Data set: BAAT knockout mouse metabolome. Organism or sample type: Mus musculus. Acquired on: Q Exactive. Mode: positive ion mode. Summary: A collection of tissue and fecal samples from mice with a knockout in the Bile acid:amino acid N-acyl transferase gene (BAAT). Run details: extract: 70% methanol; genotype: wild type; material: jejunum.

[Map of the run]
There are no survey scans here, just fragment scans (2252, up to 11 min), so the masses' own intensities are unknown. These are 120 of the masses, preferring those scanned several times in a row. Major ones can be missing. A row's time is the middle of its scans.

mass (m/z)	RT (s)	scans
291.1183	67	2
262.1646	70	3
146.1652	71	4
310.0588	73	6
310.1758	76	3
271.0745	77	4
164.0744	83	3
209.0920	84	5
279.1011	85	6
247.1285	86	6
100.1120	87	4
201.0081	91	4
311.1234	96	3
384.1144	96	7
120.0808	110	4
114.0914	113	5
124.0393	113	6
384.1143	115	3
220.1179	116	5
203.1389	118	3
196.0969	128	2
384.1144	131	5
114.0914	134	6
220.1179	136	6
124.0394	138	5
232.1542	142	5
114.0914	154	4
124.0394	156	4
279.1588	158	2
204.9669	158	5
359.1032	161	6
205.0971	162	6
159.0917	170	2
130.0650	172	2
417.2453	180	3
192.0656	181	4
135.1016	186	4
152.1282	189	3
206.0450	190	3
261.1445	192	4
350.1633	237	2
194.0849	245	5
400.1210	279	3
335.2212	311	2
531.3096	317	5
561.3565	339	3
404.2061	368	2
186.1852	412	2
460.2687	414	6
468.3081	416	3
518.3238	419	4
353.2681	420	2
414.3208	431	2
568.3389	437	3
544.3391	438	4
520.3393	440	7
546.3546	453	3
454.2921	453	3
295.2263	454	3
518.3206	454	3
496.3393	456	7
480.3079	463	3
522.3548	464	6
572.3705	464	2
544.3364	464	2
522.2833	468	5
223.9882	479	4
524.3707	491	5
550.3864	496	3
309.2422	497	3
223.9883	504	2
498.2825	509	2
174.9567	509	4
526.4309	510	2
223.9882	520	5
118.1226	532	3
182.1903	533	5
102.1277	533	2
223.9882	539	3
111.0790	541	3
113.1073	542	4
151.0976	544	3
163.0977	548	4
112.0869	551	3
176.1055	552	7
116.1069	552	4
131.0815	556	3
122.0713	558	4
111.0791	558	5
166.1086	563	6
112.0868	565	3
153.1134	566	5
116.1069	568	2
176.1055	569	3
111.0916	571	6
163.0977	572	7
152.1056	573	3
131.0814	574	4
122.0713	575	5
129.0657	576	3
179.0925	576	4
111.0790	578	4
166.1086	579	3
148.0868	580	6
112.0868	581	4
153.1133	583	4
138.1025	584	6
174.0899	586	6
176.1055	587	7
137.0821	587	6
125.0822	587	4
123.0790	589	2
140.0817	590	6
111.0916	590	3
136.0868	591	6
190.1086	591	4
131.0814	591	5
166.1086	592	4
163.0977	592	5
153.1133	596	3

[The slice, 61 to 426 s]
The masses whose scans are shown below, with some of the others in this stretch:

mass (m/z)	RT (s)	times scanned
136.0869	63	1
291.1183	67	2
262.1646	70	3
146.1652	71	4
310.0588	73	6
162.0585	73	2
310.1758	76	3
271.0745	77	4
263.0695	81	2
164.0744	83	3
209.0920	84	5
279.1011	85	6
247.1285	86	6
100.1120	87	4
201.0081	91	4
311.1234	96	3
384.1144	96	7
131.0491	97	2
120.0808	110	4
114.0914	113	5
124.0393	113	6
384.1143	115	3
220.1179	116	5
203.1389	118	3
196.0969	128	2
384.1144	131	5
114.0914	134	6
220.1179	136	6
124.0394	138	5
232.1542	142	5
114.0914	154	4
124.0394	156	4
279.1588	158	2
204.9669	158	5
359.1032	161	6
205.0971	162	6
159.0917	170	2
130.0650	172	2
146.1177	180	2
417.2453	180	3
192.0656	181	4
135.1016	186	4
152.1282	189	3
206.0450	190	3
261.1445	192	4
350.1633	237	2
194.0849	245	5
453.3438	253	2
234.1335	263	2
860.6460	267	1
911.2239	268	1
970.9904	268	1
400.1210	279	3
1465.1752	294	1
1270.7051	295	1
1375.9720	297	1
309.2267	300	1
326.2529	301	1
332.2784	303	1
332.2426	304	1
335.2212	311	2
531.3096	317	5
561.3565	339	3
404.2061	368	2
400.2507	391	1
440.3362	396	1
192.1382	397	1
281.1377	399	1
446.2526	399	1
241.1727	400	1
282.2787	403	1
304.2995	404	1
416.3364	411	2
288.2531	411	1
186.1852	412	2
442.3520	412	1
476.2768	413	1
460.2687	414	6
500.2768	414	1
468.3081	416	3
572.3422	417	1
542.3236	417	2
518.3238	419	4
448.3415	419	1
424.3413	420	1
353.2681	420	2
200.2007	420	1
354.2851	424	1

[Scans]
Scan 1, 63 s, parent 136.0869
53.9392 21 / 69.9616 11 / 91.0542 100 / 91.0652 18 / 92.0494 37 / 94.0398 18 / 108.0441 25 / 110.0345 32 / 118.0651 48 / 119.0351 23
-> Likely formula C7H9N3 ([M+H]+, ion C7H10N3+).

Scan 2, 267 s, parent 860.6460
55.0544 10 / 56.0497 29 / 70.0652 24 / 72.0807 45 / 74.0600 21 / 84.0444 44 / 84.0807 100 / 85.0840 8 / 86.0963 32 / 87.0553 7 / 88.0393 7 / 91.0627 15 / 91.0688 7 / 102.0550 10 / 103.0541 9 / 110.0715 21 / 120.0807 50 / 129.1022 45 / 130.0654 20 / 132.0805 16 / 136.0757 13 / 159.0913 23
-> Low-mass fragments fit 159.0913 C10H11N2+, 136.0757 C8H10NO+, 132.0805 C9H10N+, 130.0654 C9H8N+, 129.1022 C6H13N2O+, 120.0807 C8H10N+, 110.0715 C5H8N3+, 103.0541 C8H7+, 102.0550 C4H8NO2+, 88.0393 C3H6NO2+, 87.0553 C3H7N2O+, 86.0963 C5H12N+, 84.0807 C5H10N+, 84.0444 C4H6NO+, 74.0600 C3H8NO+, 72.0807 C4H10N+, 70.0652 C4H8N+, 56.0497 C3H6N+, 55.0544 C4H7+. No formula scored well. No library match.

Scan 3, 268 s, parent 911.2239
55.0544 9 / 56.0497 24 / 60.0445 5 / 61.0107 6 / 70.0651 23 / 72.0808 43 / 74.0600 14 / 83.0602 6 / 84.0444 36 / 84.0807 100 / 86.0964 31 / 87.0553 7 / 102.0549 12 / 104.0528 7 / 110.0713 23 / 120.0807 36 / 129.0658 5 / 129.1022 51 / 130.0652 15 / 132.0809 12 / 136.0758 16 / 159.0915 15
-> Low-mass fragments fit 159.0915 C10H11N2+, 136.0758 C8H10NO+, 132.0809 C9H10N+, 130.0652 C9H8N+, 129.1022 C6H13N2O+, 129.0658 C5H9N2O2+, 120.0807 C8H10N+, 110.0713 C5H8N3+, 102.0549 C4H8NO2+, 87.0553 C3H7N2O+, 86.0964 C5H12N+, 84.0807 C5H10N+, 84.0444 C4H6NO+, 83.0602 C4H7N2+, 74.0600 C3H8NO+, 72.0808 C4H10N+, 70.0651 C4H8N+, 60.0445 C2H6NO+, 56.0497 C3H6N+, 55.0544 C4H7+. No formula scored well. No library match.

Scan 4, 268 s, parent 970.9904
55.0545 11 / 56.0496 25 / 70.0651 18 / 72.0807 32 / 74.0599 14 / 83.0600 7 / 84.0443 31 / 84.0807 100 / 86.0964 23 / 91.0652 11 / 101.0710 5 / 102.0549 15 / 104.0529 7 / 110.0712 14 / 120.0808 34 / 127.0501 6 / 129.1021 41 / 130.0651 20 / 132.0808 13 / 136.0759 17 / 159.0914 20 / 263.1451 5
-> Low-mass fragments fit 159.0914 C10H11N2+, 136.0759 C8H10NO+, 132.0808 C9H10N+, 130.0651 C9H8N+, 129.1021 C6H13N2O+, 127.0501 C5H7N2O2+, 120.0808 C8H10N+, 110.0712 C5H8N3+, 102.0549 C4H8NO2+, 101.0710 C4H9N2O+, 86.0964 C5H12N+, 84.0807 C5H10N+, 84.0443 C4H6NO+, 83.0600 C4H7N2+, 74.0599 C3H8NO+, 72.0807 C4H10N+, 70.0651 C4H8N+, 56.0496 C3H6N+, 55.0545 C4H7+. No formula scored well. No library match.

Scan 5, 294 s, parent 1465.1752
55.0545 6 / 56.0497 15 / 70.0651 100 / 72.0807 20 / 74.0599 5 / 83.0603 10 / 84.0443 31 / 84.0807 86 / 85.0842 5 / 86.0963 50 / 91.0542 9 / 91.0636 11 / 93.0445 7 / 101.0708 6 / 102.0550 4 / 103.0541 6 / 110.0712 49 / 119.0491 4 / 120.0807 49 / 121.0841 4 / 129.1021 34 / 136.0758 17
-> Low-mass fragments fit 136.0758 C8H10NO+, 129.1021 C6H13N2O+, 120.0807 C8H10N+, 110.0712 C5H8N3+, 103.0541 C8H7+, 101.0708 C4H9N2O+, 93.0445 C5H5N2+, 91.0542 C7H7+, 86.0963 C5H12N+, 84.0807 C5H10N+, 84.0443 C4H6NO+, 83.0603 C4H7N2+, 72.0807 C4H10N+, 70.0651 C4H8N+, 56.0497 C3H6N+, 55.0545 C4H7+. No formula scored well. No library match.

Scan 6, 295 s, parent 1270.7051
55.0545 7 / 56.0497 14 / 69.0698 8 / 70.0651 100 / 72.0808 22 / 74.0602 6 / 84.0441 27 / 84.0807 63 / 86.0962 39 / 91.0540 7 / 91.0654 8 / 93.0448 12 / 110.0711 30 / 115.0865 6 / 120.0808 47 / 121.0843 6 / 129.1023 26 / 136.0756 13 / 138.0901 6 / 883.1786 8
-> Low-mass fragments fit 136.0756 C8H10NO+, 129.1023 C6H13N2O+, 120.0808 C8H10N+, 115.0865 C5H11N2O+, 110.0711 C5H8N3+, 93.0448 C5H5N2+, 91.0540 C7H7+, 86.0962 C5H12N+, 84.0807 C5H10N+, 84.0441 C4H6NO+, 74.0602 C3H8NO+, 72.0808 C4H10N+, 70.0651 C4H8N+, 69.0698 C5H9+, 56.0497 C3H6N+, 55.0545 C4H7+. No formula scored well. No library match.

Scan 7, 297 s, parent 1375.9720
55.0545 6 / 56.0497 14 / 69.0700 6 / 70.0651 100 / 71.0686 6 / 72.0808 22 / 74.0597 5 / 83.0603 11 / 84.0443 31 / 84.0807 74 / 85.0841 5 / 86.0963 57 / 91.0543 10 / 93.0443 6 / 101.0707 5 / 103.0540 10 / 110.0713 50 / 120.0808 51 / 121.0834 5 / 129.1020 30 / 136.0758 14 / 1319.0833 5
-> Low-mass fragments fit 136.0758 C8H10NO+, 129.1020 C6H13N2O+, 120.0808 C8H10N+, 110.0713 C5H8N3+, 103.0540 C8H7+, 101.0707 C4H9N2O+, 93.0443 C5H5N2+, 91.0543 C7H7+, 86.0963 C5H12N+, 84.0807 C5H10N+, 84.0443 C4H6NO+, 83.0603 C4H7N2+, 74.0597 C3H8NO+, 72.0808 C4H10N+, 70.0651 C4H8N+, 69.0700 C5H9+, 56.0497 C3H6N+, 55.0545 C4H7+. No formula scored well. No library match.

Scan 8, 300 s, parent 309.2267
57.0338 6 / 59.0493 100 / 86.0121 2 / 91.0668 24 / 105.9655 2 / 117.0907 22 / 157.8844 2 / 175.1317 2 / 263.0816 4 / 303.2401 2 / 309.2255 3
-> Likely formula C15H32O6 ([M+H]+, ion C15H33O6+). Estimated probability 0.97.
Structure candidates for C15H32O6 [M+H]+, most likely first:
  PPG (5), CC(O)COC(C)COC(C)COC(C)COC(C)CO, p=0.28
  CC(O)COCC(C)OC(C)COCC(C)OC(C)CO, p=0.08
  CC(O)COC(C)COCC(C)OCC(C)OCC(C)O, p=0.04
  OCCCOCCCOCCCOCCCOCCCO, p=0.03
  none of these, p=0.57
Peaks:
  m/z 57.0338 C3H5O+
  m/z 59.0493 C3H7O+
  m/z 117.0907 C6H13O2+
  m/z 309.2255 precursor

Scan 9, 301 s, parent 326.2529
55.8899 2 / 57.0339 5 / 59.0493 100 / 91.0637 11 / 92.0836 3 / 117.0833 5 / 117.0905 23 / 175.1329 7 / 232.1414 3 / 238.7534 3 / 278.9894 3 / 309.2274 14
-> Comes out with scan 8, and together they fit one molecule, C15H32O6, as [M+H]+ there and [M+NH4]+ here. [M+NH4]+ of C15H32O6; best candidate, uncertain: PPG (5), CC(O)COC(C)COC(C)COC(C)COC(C)CO. Estimated probability 0.70. Class: Organooxygen compounds.
Structure candidates for C15H32O6 [M+NH4]+, most likely first:
  PPG (5), CC(O)COC(C)COC(C)COC(C)COC(C)CO, p=0.70
  OCCCOCCCOCCCOCCCOCCCO, p=0.09
  CC(O)COCC(C)OC(C)COCC(C)OC(C)CO, p=0.03
  none of these, p=0.18
Peaks:
  m/z 57.0339 C3H5O+
  m/z 59.0493 C3H7O+
  m/z 117.0905 C6H13O2+
  m/z 175.1329 C9H19O3+
  m/z 309.2274 C15H33O6+ (NH3 lost)

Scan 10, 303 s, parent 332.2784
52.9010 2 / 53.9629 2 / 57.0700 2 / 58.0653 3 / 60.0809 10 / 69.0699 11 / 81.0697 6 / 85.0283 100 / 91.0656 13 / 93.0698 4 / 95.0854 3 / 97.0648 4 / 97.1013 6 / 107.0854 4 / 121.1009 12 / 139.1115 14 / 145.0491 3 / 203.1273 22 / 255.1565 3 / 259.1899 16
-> Dibutyl sebacate, CCCCOC(=O)CCCCCCCCC(=O)OCCCC or a close isomer (C18H34O4, [M+NH4]+). Estimated probability 0.92.
Structure candidates for C18H34O4 [M+NH4]+, most likely first:
  Dibutyl sebacate, CCCCOC(=O)CCCCCCCCC(=O)OCCCC, p=0.32
  1-O-butyl 10-O-(2-methylpropyl) decanedioate, CCCCOC(=O)CCCCCCCCC(=O)OCC(C)C, p=0.08
  10-octoxy-10-oxodecanoic acid, CCCCCCCCOC(=O)CCCCCCCCC(=O)O, p=0.06
  none of these, p=0.54
Peaks:
  m/z 69.0699 C5H9+
  m/z 81.0697 C6H9+
  m/z 85.0283 C4H5O2+
  m/z 97.0648 C6H9O+
  m/z 97.1013 C7H13+
  m/z 121.1009 C9H13+
  m/z 139.1115 C9H15O+
  m/z 203.1273 C10H19O4+
  m/z 259.1899 C14H27O4+ (C4H11N lost)

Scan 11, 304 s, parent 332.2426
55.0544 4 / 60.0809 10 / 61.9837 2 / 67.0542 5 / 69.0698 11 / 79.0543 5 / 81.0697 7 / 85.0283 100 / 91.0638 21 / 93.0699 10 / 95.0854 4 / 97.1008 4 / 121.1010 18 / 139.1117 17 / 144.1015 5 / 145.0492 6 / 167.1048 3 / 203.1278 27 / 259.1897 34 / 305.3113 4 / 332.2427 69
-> acylcarnitine; CAR 10:0;O; C17H33NO5; [M+H]+.
Peaks:
  m/z 55.0544 C4H7+
  m/z 60.0809 C3H10N+
  m/z 67.0542 C5H7+
  m/z 69.0698 C5H9+
  m/z 79.0543 C6H7+
  m/z 81.0697 C6H9+
  m/z 85.0283 C4H5O2+
  m/z 93.0699 C7H9+
  m/z 121.1010 C9H13+
  m/z 139.1117 C9H15O+
  m/z 144.1015 C7H14NO2+
  m/z 145.0492 C6H9O4+
  m/z 203.1278 C10H19O4+
  m/z 259.1897 C14H27O4+ (C3H7NO lost)
  m/z 332.2427 precursor

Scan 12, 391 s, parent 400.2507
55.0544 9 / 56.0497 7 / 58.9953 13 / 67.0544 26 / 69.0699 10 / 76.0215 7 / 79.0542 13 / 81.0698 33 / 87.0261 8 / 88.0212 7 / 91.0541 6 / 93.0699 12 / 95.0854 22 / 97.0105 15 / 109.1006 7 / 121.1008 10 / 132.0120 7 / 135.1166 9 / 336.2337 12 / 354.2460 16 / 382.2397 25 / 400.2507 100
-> The ion is C21H38NO4S+. Estimated probability 0.98.
Peaks:
  m/z 55.0544 C4H7+
  m/z 56.0497 C3H6N+
  m/z 58.9953 C2H3S+
  m/z 67.0544 C5H7+
  m/z 69.0699 C5H9+
  m/z 76.0215 C2H6NS+
  m/z 79.0542 C6H7+
  m/z 81.0698 C6H9+
  m/z 87.0261 C4H7S+
  m/z 88.0212 C3H6NS+
  m/z 91.0541 C7H7+
  m/z 93.0699 C7H9+
  m/z 95.0854 C7H11+
  m/z 97.0105 C5H5S+
  m/z 109.1006 C8H13+
  m/z 121.1008 C9H13+
  m/z 132.0120 C4H6NO2S+
  m/z 135.1166 C10H15+
  m/z 354.2460 C20H36NO2S+ (CH2O2 lost)
  m/z 382.2397 C21H36NO3S+ (H2O lost)
  m/z 400.2507 precursor

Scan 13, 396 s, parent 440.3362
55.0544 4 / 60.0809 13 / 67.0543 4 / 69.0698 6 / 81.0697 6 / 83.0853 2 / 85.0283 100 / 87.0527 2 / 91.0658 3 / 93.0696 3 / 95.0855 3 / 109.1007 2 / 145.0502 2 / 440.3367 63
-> Lipid: CAR 18:2;O (C25H45NO5, [M+H]+).
Peaks:
  m/z 55.0544 C4H7+
  m/z 60.0809 C3H10N+
  m/z 69.0698 C5H9+
  m/z 81.0697 C6H9+
  m/z 85.0283 C4H5O2+
  m/z 440.3367 precursor

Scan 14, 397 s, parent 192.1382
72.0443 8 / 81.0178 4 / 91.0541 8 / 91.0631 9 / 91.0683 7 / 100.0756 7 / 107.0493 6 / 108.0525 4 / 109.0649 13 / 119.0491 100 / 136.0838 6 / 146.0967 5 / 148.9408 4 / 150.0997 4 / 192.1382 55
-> The ion is C12H18NO+. Estimated probability 1.00. Class: Benzene and substituted derivatives.
Peaks:
  m/z 72.0443 C3H6NO+
  m/z 91.0541 C7H7+
  m/z 100.0756 C5H10NO+ (C7H8 lost)
  m/z 107.0493 C7H7O+ (C5H11N lost)
  m/z 109.0649 C7H9O+ (C5H9N lost)
  m/z 119.0491 C8H7O+ (C4H11N lost)
  m/z 146.0967 C10H12N+ (C2H6O lost)
  m/z 192.1382 precursor

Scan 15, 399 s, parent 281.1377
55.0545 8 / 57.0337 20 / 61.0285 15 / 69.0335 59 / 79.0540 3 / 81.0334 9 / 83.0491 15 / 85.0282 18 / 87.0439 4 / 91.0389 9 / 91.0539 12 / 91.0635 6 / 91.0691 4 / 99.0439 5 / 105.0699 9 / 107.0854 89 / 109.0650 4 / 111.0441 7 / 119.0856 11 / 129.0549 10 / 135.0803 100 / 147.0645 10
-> The ion is C15H21O5+. Estimated probability 1.00.
Structure candidates for C15H22O6 [M+H-H2O]+, most likely first:
  Cc1ccc(C2OC(CO)C(O)C(C(O)CO)O2)cc1C, p=0.27
  Cc1ccc(C2OCC(O)C(C(O)C(O)CO)O2)cc1C, p=0.09
  Cc1ccc(C2OCC(O)C(C(O)C(O)CO)O2)c(C)c1, p=0.07
  none of these, p=0.57
Peaks:
  m/z 55.0545 C4H7+
  m/z 57.0337 C3H5O+
  m/z 61.0285 C2H5O2+
  m/z 69.0335 C4H5O+
  m/z 81.0334 C5H5O+
  m/z 83.0491 C5H7O+
  m/z 85.0282 C4H5O2+
  m/z 87.0439 C4H7O2+
  m/z 91.0389 C3H7O3+
  m/z 91.0539 C7H7+
  m/z 99.0439 C5H7O2+
  m/z 105.0699 C8H9+
  m/z 107.0854 C8H11+
  m/z 111.0441 C6H7O2+
  m/z 119.0856 C9H11+
  m/z 129.0549 C6H9O3+
  m/z 135.0803 C9H11O+
  m/z 147.0645 C6H11O4+

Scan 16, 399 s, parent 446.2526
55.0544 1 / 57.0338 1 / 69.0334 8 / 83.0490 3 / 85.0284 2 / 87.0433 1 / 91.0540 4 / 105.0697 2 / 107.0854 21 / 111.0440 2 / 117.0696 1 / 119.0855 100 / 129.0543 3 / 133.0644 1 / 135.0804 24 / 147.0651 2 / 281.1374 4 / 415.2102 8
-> Likely formula C25H32O6 ([M+NH4]+, ion C25H36NO6+). Estimated probability 0.90.
Structure candidates for C25H32O6 [M+NH4]+, most likely first:
  Cc1ccc(C2OC(C(O)CO)C3OC(c4ccc(C)c(C)c4)OC(C)C3O2)cc1C, p=0.13
  Cc1ccc(C2OC3COC(c4ccc(C(C)C)cc4)OC3C(C(O)CO)O2)cc1C, p=0.09
  Cc1ccc(C2OCC3OC(c4ccc(C(C)C)cc4)OC(C(O)CO)C3O2)cc1C, p=0.05
  none of these, p=0.73
Peaks:
  m/z 69.0334 C4H5O+
  m/z 107.0854 C8H11+
  m/z 119.0855 C9H11+
  m/z 135.0804 C9H11O+
  m/z 281.1374 C15H21O5+
  m/z 415.2102 C24H31O6+ (CH5N lost)

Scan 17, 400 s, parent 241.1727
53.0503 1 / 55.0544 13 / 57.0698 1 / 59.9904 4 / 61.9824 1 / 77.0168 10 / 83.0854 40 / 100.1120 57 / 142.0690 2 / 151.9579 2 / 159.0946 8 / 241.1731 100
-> C13H24N2S, seen as [M+H]+. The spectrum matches N,N'-Dicyclohexylthiourea, N(C(=S)NC1CCCCC1)C1CCCCC1 (MSI level 2).
Peaks:
  m/z 55.0544 C4H7+
  m/z 59.9904 CH2NS+
  m/z 83.0854 C6H11+ from *C1CCCCC1
  m/z 100.1120 C6H14N+ from *NC1CCCCC1
  m/z 142.0690 C7H12NS+ from *C(=S)NC1CCCCC1
  m/z 159.0946 C7H15N2S+ from *NC(=S)NC1CCCCC1
  m/z 241.1731 precursor

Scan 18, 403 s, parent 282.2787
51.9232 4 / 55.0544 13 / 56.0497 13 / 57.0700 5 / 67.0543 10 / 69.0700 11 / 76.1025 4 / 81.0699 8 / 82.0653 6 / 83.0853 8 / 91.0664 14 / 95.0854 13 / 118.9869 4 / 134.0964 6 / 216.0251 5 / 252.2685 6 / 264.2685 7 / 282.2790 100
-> The ion is C18H36NO+. Estimated probability 1.00.
Peaks:
  m/z 55.0544 C4H7+
  m/z 56.0497 C3H6N+
  m/z 57.0700 C4H9+
  m/z 67.0543 C5H7+
  m/z 69.0700 C5H9+
  m/z 81.0699 C6H9+
  m/z 82.0653 C5H8N+
  m/z 83.0853 C6H11+
  m/z 95.0854 C7H11+
  m/z 252.2685 C17H34N+ (CH2O lost)
  m/z 264.2685 C18H34N+ (H2O lost)
  m/z 282.2790 precursor

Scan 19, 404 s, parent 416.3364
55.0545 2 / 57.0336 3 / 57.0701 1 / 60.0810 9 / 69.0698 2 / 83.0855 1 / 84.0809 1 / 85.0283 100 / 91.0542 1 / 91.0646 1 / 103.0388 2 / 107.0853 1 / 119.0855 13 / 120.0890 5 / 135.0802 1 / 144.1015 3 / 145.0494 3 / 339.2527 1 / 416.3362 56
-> Fragments are those of a acylcarnitine. Mass fits CAR 16:0;O, C23H45NO5, as [M+H]+.
Peaks:
  m/z 60.0810 C3H10N+
  m/z 85.0283 C4H5O2+
  m/z 119.0855 C9H11+
  m/z 416.3362 precursor

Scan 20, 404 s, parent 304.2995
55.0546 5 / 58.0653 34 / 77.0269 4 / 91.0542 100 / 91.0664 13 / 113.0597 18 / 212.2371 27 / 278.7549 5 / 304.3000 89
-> Benzododecinium, CCCCCCCCCCCC[N+](C)(C)Cc1ccccc1 or a close isomer (C21H38N, [M]+). Estimated probability 0.96. Class: Benzene and substituted derivatives.
Peaks:
  m/z 55.0546 C4H7+
  m/z 58.0653 C3H8N+
  m/z 91.0542 C7H7+
  m/z 212.2371 C14H30N+ (C7H8 lost)
  m/z 304.3000 precursor

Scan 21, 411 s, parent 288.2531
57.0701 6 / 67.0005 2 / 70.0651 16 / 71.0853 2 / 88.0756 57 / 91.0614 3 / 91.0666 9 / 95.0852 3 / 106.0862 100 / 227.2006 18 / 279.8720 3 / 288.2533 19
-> Neutral formula C16H33NO3 ([M+H]+); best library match Lauryl diethanolamide, SMILES N(CCO)(CCO)C(=O)CCCCCCCCCCC. Branching and double-bond position are not determined by this spectrum.
Peaks:
  m/z 57.0701 C4H9+
  m/z 70.0651 C4H8N+
  m/z 71.0853 C5H11+
  m/z 88.0756 C4H10NO+
  m/z 95.0852 C7H11+
  m/z 106.0862 C4H12NO2+
  m/z 227.2006 C14H27O2+ (C2H7NO lost)
  m/z 288.2533 precursor

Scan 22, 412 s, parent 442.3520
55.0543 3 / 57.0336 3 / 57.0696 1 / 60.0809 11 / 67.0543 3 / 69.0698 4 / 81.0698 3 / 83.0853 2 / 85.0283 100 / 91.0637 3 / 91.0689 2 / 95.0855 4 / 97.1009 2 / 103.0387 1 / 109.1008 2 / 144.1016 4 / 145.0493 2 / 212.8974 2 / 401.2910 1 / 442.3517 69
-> Level 3: CAR 18:1;O | C25H47NO5 | [M+H]+.
Peaks:
  m/z 60.0809 C3H10N+
  m/z 85.0283 C4H5O2+
  m/z 95.0855 C7H11+
  m/z 144.1016 C7H14NO2+
  m/z 442.3517 precursor

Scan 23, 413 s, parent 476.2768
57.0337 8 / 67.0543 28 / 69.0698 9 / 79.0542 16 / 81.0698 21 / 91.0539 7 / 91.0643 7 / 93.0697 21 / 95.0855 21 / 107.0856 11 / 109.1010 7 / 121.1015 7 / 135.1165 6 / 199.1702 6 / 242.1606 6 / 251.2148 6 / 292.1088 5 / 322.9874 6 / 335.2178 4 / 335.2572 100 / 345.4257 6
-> Lipid: LPE 18:3 (C23H42NO7P, [M+H]+).
Peaks:
  m/z 57.0337 C3H5O+
  m/z 67.0543 C5H7+
  m/z 69.0698 C5H9+
  m/z 79.0542 C6H7+
  m/z 81.0698 C6H9+
  m/z 91.0539 C7H7+
  m/z 93.0697 C7H9+
  m/z 95.0855 C7H11+
  m/z 107.0856 C8H11+
  m/z 109.1010 C8H13+
  m/z 121.1015 C9H13+
  m/z 135.1165 C10H15+
  m/z 335.2572 C21H35O3+

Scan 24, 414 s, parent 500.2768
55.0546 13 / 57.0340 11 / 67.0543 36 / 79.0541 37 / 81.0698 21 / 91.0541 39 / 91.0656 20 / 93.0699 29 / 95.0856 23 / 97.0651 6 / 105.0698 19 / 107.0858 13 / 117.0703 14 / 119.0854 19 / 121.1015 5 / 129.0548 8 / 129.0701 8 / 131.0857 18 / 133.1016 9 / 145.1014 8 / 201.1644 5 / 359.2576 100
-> Fragments are those of a lysophosphatidylethanolamine. Mass fits LPE 20:5, C25H42NO7P, as [M+H]+.
Peaks:
  m/z 55.0546 C4H7+
  m/z 57.0340 C3H5O+
  m/z 67.0543 C5H7+
  m/z 79.0541 C6H7+
  m/z 81.0698 C6H9+
  m/z 91.0541 C7H7+
  m/z 93.0699 C7H9+
  m/z 95.0856 C7H11+
  m/z 97.0651 C6H9O+
  m/z 105.0698 C8H9+
  m/z 107.0858 C8H11+
  m/z 117.0703 C9H9+
  m/z 119.0854 C9H11+
  m/z 121.1015 C9H13+
  m/z 129.0548 C6H9O3+
  m/z 129.0701 C10H9+
  m/z 131.0857 C10H11+
  m/z 133.1016 C10H13+
  m/z 145.1014 C11H13+
  m/z 201.1644 C15H21+
  m/z 359.2576 C23H35O3+

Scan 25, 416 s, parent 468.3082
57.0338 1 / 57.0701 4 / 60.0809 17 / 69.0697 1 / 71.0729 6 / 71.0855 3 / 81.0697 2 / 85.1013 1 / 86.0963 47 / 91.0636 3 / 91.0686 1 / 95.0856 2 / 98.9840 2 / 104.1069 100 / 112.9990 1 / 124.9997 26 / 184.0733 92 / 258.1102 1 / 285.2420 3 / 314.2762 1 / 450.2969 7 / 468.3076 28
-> lysophosphatidylcholine; LPC 14:0; C22H46NO7P; [M+H]+.
Peaks:
  m/z 60.0809 C3H10N+
  m/z 86.0963 C5H12N+
  m/z 104.1069 C5H14NO+
  m/z 124.9997 C2H6O4P+
  m/z 184.0733 C5H15NO4P+
  m/z 450.2969 C22H45NO6P+ (H2O lost)
  m/z 468.3076 precursor

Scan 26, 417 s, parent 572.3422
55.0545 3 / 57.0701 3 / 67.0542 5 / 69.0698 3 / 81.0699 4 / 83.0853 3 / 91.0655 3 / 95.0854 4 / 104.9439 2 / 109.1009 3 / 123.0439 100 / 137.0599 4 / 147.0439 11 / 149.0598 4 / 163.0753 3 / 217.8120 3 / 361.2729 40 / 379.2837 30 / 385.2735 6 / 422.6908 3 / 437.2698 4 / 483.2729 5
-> Likely formula C29H46O10 ([M+NH4]+, ion C29H50NO10+). Estimated probability 0.99.
Structure candidates for C29H46O10 [M+NH4]+, most likely first:
  O=C(O)CCCCCCCCCCCCCCCCc1cc(O)cc(OC2OC(C(=O)O)C(O)C(O)C2O)c1 (in silico), p=0.17
  none of these, p=0.83
Peaks:
  m/z 67.0542 C5H7+
  m/z 95.0854 C7H11+
  m/z 123.0439 C7H7O2+
  m/z 137.0599 C8H9O2+
  m/z 147.0439 C9H7O2+
  m/z 149.0598 C9H9O2+
  m/z 361.2729 C23H37O3+
  m/z 379.2837 C23H39O4+
  m/z 483.2729 C29H39O6+

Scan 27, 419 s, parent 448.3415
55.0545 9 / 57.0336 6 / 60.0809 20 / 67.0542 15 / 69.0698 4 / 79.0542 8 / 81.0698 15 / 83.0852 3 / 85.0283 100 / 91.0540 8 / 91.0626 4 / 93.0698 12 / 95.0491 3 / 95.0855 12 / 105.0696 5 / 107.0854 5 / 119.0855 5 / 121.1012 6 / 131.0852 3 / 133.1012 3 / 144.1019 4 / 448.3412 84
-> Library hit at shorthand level: CAR 20:4 | C27H45NO4 | [M+H]+.
Peaks:
  m/z 55.0545 C4H7+
  m/z 57.0336 C3H5O+
  m/z 60.0809 C3H10N+
  m/z 67.0542 C5H7+
  m/z 69.0698 C5H9+
  m/z 79.0542 C6H7+
  m/z 81.0698 C6H9+
  m/z 83.0852 C6H11+
  m/z 85.0283 C4H5O2+
  m/z 91.0540 C7H7+
  m/z 93.0698 C7H9+
  m/z 95.0855 C7H11+
  m/z 105.0696 C8H9+
  m/z 107.0854 C8H11+
  m/z 119.0855 C9H11+
  m/z 121.1012 C9H13+
  m/z 131.0852 C10H11+
  m/z 133.1012 C10H13+
  m/z 144.1019 C7H14NO2+
  m/z 448.3412 precursor

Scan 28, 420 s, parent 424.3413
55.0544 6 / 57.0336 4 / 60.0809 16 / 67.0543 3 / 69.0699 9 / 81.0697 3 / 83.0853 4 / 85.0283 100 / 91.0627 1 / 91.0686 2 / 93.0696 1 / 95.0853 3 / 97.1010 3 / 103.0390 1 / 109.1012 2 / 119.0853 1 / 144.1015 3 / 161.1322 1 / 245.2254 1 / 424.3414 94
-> The ion is C25H46NO4+. Estimated probability 1.00.
Peaks:
  m/z 55.0544 C4H7+
  m/z 60.0809 C3H10N+
  m/z 69.0699 C5H9+
  m/z 85.0283 C4H5O2+
  m/z 424.3414 precursor

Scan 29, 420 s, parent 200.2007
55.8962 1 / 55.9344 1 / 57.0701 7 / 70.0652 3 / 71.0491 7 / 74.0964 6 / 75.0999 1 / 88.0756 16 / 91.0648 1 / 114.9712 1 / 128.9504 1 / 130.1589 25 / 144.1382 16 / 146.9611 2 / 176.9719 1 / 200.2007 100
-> Likely formula C12H25NO ([M+H]+, ion C12H26NO+). Estimated probability 0.99.
Structure candidates for C12H25NO [M+H]+, most likely first:
  N,N-dibutylbutanamide, CCCCN(CCCC)C(=O)CCC, p=0.47
  none of these, p=0.53
Peaks:
  m/z 57.0701 C4H9+
  m/z 70.0652 C4H8N+
  m/z 71.0491 C4H7O+
  m/z 74.0964 C4H12N+
  m/z 88.0756 C4H10NO+
  m/z 130.1589 C8H20N+ (C4H6O lost)
  m/z 144.1382 C8H18NO+ (C4H8 lost)
  m/z 200.2007 precursor

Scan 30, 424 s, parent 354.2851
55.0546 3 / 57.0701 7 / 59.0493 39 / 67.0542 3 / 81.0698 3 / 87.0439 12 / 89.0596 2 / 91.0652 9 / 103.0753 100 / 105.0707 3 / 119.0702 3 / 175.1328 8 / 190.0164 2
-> Likely formula C17H36O6 ([M+NH4]+, ion C17H40NO6+). Estimated probability 0.94.
Structure candidates for C17H36O6 [M+NH4]+, most likely first:
  CCCCOCCOCCOCOCCOCCOCCCC, p=0.42
  none of these, p=0.58
Peaks:
  m/z 57.0701 C4H9+
  m/z 59.0493 C3H7O+
  m/z 87.0439 C4H7O2+
  m/z 103.0753 C5H11O2+
  m/z 175.1328 C9H19O3+

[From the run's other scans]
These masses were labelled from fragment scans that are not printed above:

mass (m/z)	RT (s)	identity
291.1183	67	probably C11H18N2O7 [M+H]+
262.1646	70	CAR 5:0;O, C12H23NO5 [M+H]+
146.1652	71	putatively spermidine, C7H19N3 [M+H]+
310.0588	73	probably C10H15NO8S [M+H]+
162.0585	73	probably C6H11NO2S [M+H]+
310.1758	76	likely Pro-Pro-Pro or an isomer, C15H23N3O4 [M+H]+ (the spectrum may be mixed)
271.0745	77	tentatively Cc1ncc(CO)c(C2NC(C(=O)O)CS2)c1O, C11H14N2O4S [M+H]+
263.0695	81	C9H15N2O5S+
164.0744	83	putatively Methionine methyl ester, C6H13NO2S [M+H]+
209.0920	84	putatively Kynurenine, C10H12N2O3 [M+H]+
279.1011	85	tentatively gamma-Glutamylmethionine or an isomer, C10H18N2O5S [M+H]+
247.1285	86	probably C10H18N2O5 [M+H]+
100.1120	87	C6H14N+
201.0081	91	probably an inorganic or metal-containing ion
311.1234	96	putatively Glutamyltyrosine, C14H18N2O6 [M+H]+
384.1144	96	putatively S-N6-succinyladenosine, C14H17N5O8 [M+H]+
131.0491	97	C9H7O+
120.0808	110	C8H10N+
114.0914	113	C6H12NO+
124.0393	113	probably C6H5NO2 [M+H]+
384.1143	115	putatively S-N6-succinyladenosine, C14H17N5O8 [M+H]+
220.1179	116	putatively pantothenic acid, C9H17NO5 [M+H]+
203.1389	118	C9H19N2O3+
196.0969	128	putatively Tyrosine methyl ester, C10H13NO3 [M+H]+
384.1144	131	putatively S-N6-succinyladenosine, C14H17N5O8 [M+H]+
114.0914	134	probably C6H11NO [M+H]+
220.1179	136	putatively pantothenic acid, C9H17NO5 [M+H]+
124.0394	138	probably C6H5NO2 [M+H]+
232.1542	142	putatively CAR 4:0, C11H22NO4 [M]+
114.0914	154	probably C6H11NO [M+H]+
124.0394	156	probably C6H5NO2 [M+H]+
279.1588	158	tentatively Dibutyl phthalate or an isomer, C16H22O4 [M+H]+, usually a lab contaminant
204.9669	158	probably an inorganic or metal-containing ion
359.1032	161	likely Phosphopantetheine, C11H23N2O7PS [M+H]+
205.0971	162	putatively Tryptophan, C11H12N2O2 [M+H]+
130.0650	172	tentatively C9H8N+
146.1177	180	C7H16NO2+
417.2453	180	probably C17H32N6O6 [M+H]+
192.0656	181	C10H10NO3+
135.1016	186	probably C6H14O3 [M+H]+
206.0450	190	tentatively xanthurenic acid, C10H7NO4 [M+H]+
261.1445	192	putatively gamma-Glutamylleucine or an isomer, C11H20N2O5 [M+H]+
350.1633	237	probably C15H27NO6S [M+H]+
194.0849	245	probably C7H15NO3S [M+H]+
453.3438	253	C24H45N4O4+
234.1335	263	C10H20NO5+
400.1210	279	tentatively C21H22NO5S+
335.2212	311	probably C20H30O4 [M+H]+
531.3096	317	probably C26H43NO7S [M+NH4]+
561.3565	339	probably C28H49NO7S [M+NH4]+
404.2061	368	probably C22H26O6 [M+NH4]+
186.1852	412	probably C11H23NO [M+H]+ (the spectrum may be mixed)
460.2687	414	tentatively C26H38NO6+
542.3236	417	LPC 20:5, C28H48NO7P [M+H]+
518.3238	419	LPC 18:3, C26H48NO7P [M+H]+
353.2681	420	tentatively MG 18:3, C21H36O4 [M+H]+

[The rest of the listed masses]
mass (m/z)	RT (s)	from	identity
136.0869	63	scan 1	probably C7H9N3 [M+H]+
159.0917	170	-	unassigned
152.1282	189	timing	probably [M+NH4]+ of the molecule that gives 135.1016 (C6H14O3)
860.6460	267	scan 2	unassigned
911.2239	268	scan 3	unassigned
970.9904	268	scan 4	unassigned
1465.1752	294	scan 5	unassigned
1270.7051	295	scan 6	unassigned
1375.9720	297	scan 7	unassigned
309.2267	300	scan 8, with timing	probably [M+H]+ of the molecule that gives 326.2529 (tentatively PPG (5)), usually a lab contaminant
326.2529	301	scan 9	tentatively PPG (5), C15H32O6 [M+NH4]+, usually a lab contaminant
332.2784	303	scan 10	Dibutyl sebacate or an isomer, C18H34O4 [M+NH4]+, usually a lab contaminant
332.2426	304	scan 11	CAR 10:0;O, C17H33NO5 [M+H]+
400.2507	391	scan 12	C21H38NO4S+
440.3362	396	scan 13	CAR 18:2;O, C25H45NO5 [M+H]+
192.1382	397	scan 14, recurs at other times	C12H18NO+ (perhaps background, or a peak's tail)
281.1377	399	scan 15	C15H21O5+
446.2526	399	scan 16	probably C25H32O6 [M+NH4]+
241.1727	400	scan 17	putatively N,N'-Dicyclohexylthiourea, C13H24N2S [M+H]+, usually a lab contaminant
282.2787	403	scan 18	C18H36NO+
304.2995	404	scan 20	Benzododecinium or an isomer, C21H38N [M]+, usually a lab contaminant
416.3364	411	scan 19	CAR 16:0;O, C23H45NO5 [M+H]+
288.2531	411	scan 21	putatively Lauryl diethanolamide or an isomer, C16H33NO3 [M+H]+, usually a lab contaminant
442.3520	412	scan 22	CAR 18:1;O, C25H47NO5 [M+H]+
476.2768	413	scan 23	LPE 18:3, C23H42NO7P [M+H]+
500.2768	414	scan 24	LPE 20:5, C25H42NO7P [M+H]+
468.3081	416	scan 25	LPC 14:0, C22H46NO7P [M+H]+
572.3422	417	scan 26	probably C29H46O10 [M+NH4]+
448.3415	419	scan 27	putatively CAR 20:4, C27H45NO4 [M+H]+
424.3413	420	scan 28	C25H46NO4+
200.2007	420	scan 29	probably C12H25NO [M+H]+
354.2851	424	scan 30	probably C17H36O6 [M+NH4]+

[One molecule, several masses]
- At 186 s, 2 masses probably come from one molecule, C6H14O3: 135.1016 [M+H]+ and 152.1282 [M+NH4]+.
- At 301 s, 2 masses probably come from one molecule, tentatively PPG (5) (C15H32O6), usually a lab contaminant: 326.2529 [M+NH4]+ and 309.2267 [M+H]+.